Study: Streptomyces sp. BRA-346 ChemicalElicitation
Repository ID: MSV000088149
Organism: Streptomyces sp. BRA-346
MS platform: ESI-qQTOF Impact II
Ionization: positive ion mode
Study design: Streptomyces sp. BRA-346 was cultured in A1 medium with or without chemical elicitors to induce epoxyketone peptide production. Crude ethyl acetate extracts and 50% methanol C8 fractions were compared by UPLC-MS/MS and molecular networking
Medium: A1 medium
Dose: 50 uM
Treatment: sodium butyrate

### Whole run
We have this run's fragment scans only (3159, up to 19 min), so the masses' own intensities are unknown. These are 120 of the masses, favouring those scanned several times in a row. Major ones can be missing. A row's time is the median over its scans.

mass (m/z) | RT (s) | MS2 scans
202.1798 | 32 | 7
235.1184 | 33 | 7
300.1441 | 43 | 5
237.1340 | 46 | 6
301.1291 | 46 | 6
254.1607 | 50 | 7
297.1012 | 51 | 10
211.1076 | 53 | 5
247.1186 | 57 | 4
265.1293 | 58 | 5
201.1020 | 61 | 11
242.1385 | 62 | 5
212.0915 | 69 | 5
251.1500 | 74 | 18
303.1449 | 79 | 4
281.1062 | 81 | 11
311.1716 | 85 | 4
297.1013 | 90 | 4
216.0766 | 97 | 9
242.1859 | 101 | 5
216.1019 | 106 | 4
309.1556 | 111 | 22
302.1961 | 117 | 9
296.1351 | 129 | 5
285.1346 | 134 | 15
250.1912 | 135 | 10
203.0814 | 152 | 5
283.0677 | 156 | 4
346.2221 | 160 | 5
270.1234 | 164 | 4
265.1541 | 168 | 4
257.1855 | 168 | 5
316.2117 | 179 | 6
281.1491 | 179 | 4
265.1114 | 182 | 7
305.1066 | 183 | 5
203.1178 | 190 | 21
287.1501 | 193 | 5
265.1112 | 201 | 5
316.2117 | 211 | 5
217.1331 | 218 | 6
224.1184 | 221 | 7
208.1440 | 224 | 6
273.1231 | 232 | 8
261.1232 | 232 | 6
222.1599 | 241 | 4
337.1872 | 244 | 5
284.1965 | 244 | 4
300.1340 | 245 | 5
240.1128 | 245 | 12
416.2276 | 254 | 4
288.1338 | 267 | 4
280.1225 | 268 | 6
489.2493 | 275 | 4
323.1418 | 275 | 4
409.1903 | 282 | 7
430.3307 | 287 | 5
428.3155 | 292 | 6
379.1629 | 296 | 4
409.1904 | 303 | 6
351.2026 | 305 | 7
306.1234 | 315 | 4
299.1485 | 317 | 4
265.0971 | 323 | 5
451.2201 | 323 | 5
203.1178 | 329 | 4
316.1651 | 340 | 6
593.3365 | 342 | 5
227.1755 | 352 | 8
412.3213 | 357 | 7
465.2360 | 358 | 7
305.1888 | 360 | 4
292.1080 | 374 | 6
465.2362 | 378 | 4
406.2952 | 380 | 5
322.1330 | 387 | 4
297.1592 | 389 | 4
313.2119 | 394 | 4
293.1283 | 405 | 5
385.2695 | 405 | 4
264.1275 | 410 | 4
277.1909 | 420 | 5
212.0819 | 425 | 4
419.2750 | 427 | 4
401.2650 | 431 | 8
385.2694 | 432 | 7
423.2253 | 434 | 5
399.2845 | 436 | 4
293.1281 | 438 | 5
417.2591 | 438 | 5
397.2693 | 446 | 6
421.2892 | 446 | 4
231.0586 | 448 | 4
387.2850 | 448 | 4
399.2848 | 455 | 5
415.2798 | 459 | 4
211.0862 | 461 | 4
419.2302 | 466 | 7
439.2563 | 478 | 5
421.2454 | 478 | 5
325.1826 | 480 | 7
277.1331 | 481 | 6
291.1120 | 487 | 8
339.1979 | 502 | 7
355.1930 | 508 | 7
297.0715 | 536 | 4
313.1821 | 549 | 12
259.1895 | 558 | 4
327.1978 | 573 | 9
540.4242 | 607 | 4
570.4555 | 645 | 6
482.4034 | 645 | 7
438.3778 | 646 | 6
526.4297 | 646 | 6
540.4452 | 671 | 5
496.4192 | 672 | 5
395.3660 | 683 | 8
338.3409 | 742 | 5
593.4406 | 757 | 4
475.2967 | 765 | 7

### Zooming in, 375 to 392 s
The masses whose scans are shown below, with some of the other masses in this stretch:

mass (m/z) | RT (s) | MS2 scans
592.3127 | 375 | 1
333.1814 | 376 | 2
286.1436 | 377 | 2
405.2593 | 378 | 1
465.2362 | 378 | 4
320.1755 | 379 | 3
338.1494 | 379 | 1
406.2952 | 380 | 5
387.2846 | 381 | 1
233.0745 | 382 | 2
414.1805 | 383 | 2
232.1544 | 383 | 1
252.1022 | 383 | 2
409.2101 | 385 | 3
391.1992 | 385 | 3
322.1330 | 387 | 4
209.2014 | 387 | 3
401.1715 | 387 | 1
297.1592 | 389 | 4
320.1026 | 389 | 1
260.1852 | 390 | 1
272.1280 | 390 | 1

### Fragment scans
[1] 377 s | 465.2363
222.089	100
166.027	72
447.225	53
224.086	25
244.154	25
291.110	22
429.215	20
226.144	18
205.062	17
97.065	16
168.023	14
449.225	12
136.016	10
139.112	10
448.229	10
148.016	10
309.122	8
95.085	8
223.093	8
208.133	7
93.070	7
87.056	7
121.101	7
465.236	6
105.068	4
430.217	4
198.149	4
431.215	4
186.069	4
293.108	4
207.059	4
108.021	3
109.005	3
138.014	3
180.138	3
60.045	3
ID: Losses from the precursor: H2O to 447.225, 2 H2O to 429.215. By mass alone: 139.112 C9H15O+, 121.101 C9H13+, 97.065 C6H9O+, 95.085 C7H11+, 93.070 C7H9+, 87.056 C3H7N2O+.

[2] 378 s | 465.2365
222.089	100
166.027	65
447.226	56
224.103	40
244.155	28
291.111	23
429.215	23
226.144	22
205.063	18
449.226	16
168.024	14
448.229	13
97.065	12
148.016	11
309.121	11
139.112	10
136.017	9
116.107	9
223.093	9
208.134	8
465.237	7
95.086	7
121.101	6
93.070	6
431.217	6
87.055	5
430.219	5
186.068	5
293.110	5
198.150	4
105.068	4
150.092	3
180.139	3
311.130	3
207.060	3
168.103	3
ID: Losses from the precursor: H2O to 447.226, 2 H2O to 429.215. By mass alone: 139.112 C9H15O+, 121.101 C9H13+, 97.065 C6H9O+, 95.086 C7H11+, 93.070 C7H9+, 87.055 C3H7N2O+.

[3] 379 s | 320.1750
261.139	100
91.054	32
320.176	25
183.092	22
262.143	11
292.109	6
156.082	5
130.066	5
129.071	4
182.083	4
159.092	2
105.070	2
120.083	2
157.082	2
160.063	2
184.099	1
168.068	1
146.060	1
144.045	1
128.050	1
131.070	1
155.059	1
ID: Likely formula C20H21N3O ([M+H]+, ion C20H22N3O+).
Peak assignments:
91.054 = C7H7+
129.071 = C10H9+
130.066 = C9H8N+
156.082 = C11H10N+
183.092 = C12H11N2+
261.139 = C18H17N2+
320.176 = C20H22N3O+ (precursor)
Candidates for C20H21N3O [M+H]+, with the chance of each:
CC(=O)NC(Cc1ccccc1)c1ncc(Cc2ccccc2)[nH]1 (in silico): 17%
something else: 83%

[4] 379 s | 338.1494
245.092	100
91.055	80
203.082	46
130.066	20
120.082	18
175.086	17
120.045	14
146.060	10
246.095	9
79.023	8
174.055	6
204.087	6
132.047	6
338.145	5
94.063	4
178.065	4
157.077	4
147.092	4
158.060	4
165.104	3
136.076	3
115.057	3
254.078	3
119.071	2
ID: Likely formula C19H19N3O3 ([M+H]+, ion C19H20N3O3+).
Peak assignments:
91.055 = C7H7+
120.045 = C7H6NO+
120.082 = C8H10N+
130.066 = C9H8N+
146.060 = C9H8NO+
147.092 = C9H11N2+
157.077 = C10H9N2+
174.055 = C10H8NO2+
175.086 = C10H11N2O+
178.065 = C13H8N+
203.082 = C11H11N2O2+
245.092 = C13H13N2O3+

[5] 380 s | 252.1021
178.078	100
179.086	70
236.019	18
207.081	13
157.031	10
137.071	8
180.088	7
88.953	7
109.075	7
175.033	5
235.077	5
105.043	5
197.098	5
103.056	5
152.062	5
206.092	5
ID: Ion formula probably C16H14NO2+. A better scan would help confirm this.
Peak assignments:
178.078 = C14H10+•
179.086 = C14H11+
207.081 = C15H11O+

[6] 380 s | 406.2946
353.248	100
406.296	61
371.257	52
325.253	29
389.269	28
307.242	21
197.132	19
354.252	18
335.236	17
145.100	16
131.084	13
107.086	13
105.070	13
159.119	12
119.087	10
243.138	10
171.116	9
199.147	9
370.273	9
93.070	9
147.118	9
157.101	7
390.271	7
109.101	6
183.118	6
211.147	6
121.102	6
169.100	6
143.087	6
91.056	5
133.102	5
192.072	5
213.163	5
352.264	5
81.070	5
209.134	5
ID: The ion is C24H40NO4+. Likely class: Steroids and steroid derivatives.
Peak assignments:
81.070 = C6H9+
93.070 = C7H9+
105.070 = C8H9+
107.086 = C8H11+
109.101 = C8H13+
121.102 = C9H13+
131.084 = C10H11+
133.102 = C10H13+
145.100 = C11H13+
147.118 = C11H15+
157.101 = C12H13+
169.100 = C13H13+
171.116 = C13H15+
183.118 = C14H15+
197.132 = C15H17+
199.147 = C15H19+
211.147 = C16H19+
213.163 = C16H21+
307.242 = C23H31+
325.253 = C23H33O+
335.236 = C24H31O+
352.264 = C24H34NO+
353.248 = C24H33O2+
370.273 = C24H36NO2+
371.257 = C24H35O3+
389.269 = C24H37O4+
406.296 = C24H40NO4+ (precursor)

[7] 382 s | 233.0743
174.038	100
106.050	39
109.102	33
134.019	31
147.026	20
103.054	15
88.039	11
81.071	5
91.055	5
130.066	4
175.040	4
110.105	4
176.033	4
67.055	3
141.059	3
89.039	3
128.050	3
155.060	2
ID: Likely formula C12H12N2OS ([M+H]+, ion C12H13N2OS+).
Peak assignments:
81.071 = C6H9+
91.055 = C7H7+
103.054 = C8H7+
134.019 = C8H6S+•
147.026 = C9H7S+
174.038 = C10H8NS+
Candidates for C12H12N2OS [M+H]+, with the chance of each:
CC(=O)NCc1ncc(-c2ccccc2)s1 (in silico): 16%
something else: 84%

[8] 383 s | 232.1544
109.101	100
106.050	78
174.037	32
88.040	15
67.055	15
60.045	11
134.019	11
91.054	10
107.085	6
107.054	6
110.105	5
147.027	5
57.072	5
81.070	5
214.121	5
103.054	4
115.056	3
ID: The ion is C11H22NO4+.
Peak assignments:
60.045 = C2H6NO+
67.055 = C5H7+
81.070 = C6H9+
88.040 = C3H6NO2+
91.054 = C7H7+
106.050 = C3H8NO3+
107.085 = C8H11+
109.101 = C8H13+

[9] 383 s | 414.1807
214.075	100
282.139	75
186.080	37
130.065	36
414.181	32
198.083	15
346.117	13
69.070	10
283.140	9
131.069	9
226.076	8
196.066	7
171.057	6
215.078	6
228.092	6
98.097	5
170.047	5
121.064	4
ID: Losses from the precursor: C5H8 to 346.117, C5H8O4 to 282.139. By mass alone: 130.065 C9H8N+, 98.097 C6H12N+, 69.070 C5H9+. Possible markers: 130.065 (indole methylene).

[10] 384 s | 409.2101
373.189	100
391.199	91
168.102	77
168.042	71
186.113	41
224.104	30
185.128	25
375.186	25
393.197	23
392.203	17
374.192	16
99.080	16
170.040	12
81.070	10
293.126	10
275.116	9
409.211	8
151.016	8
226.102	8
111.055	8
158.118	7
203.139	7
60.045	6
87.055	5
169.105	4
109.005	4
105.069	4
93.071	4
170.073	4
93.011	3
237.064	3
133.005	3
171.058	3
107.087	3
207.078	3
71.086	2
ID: Losses from the precursor: H2O to 391.199, 2 H2O to 373.189. By mass alone: 158.118 C8H16NO2+, 111.055 C5H7N2O+, 87.055 C3H7N2O+, 81.070 C6H9+, 60.045 C2H6NO+.

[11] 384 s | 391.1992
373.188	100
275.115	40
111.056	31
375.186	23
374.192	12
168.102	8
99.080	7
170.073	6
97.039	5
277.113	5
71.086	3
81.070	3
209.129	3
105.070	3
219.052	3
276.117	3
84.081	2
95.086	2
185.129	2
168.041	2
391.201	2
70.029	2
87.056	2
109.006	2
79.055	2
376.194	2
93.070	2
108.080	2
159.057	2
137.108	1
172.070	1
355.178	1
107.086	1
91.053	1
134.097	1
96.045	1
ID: Losses from the precursor: H2O to 373.188. By mass alone: 168.102 C9H14NO2+, 111.056 C5H7N2O+. Candidate ion formulas, none certain: C22H28N2NaO3+, score 0.08.

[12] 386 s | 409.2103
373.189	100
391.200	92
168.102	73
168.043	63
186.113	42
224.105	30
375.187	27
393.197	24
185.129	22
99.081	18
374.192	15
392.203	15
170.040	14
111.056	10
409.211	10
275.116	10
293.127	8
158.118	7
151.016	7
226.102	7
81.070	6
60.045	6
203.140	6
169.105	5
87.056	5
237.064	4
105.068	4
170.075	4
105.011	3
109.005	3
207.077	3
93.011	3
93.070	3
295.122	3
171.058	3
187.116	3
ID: Losses from the precursor: H2O to 391.200, 2 H2O to 373.189. By mass alone: 158.118 C8H16NO2+, 111.056 C5H7N2O+, 99.081 C6H11O+, 81.070 C6H9+, 60.045 C2H6NO+.

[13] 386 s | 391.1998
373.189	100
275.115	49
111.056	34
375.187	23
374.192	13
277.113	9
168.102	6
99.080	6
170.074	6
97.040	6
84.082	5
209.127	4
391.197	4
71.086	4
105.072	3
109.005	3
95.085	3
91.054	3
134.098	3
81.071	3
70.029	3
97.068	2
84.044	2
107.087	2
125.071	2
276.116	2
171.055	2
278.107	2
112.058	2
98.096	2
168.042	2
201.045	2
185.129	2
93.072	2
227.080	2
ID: Losses from the precursor: H2O to 373.189. By mass alone: 168.102 C9H14NO2+, 111.056 C5H7N2O+, 97.040 C4H5N2O+.

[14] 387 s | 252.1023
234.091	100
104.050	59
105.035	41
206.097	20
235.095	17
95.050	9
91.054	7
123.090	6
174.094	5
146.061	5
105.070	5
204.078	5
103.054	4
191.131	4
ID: Likely formula C16H13NO2 ([M+H]+, ion C16H14NO2+).
Peak assignments:
91.054 = C7H7+
103.054 = C8H7+
104.050 = C7H6N+
105.070 = C8H9+
206.097 = C15H12N+
234.091 = C16H12NO+

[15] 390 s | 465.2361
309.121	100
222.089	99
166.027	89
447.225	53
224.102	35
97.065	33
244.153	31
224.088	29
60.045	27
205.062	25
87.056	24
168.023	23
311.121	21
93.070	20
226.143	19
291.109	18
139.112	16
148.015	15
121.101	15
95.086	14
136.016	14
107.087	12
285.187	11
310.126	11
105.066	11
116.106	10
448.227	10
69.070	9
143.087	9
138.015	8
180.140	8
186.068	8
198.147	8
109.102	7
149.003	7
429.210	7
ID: Losses from the precursor: H2O to 447.225. By mass alone: 121.101 C9H13+, 109.102 C8H13+, 97.065 C6H9O+, 93.070 C7H9+, 87.056 C3H7N2O+, 69.070 C5H9+.

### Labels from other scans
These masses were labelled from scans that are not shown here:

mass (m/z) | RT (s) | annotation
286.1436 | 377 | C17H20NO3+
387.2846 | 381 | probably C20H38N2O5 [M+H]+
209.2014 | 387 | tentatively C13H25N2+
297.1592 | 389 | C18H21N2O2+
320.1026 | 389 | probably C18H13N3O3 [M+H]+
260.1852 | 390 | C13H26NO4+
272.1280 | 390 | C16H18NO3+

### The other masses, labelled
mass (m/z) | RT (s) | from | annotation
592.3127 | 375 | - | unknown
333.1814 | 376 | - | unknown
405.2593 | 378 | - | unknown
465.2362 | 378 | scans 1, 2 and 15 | unknown
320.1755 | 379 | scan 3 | probably C20H21N3O [M+H]+
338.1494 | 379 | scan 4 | probably C19H19N3O3 [M+H]+
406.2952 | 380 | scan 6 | C24H40NO4+
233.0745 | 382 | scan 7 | probably C12H12N2OS [M+H]+
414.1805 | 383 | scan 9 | unknown
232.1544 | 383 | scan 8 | C11H22NO4+
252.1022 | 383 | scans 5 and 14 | probably C16H13NO2 [M+H]+
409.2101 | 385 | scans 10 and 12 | unknown
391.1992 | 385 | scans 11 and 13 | unknown
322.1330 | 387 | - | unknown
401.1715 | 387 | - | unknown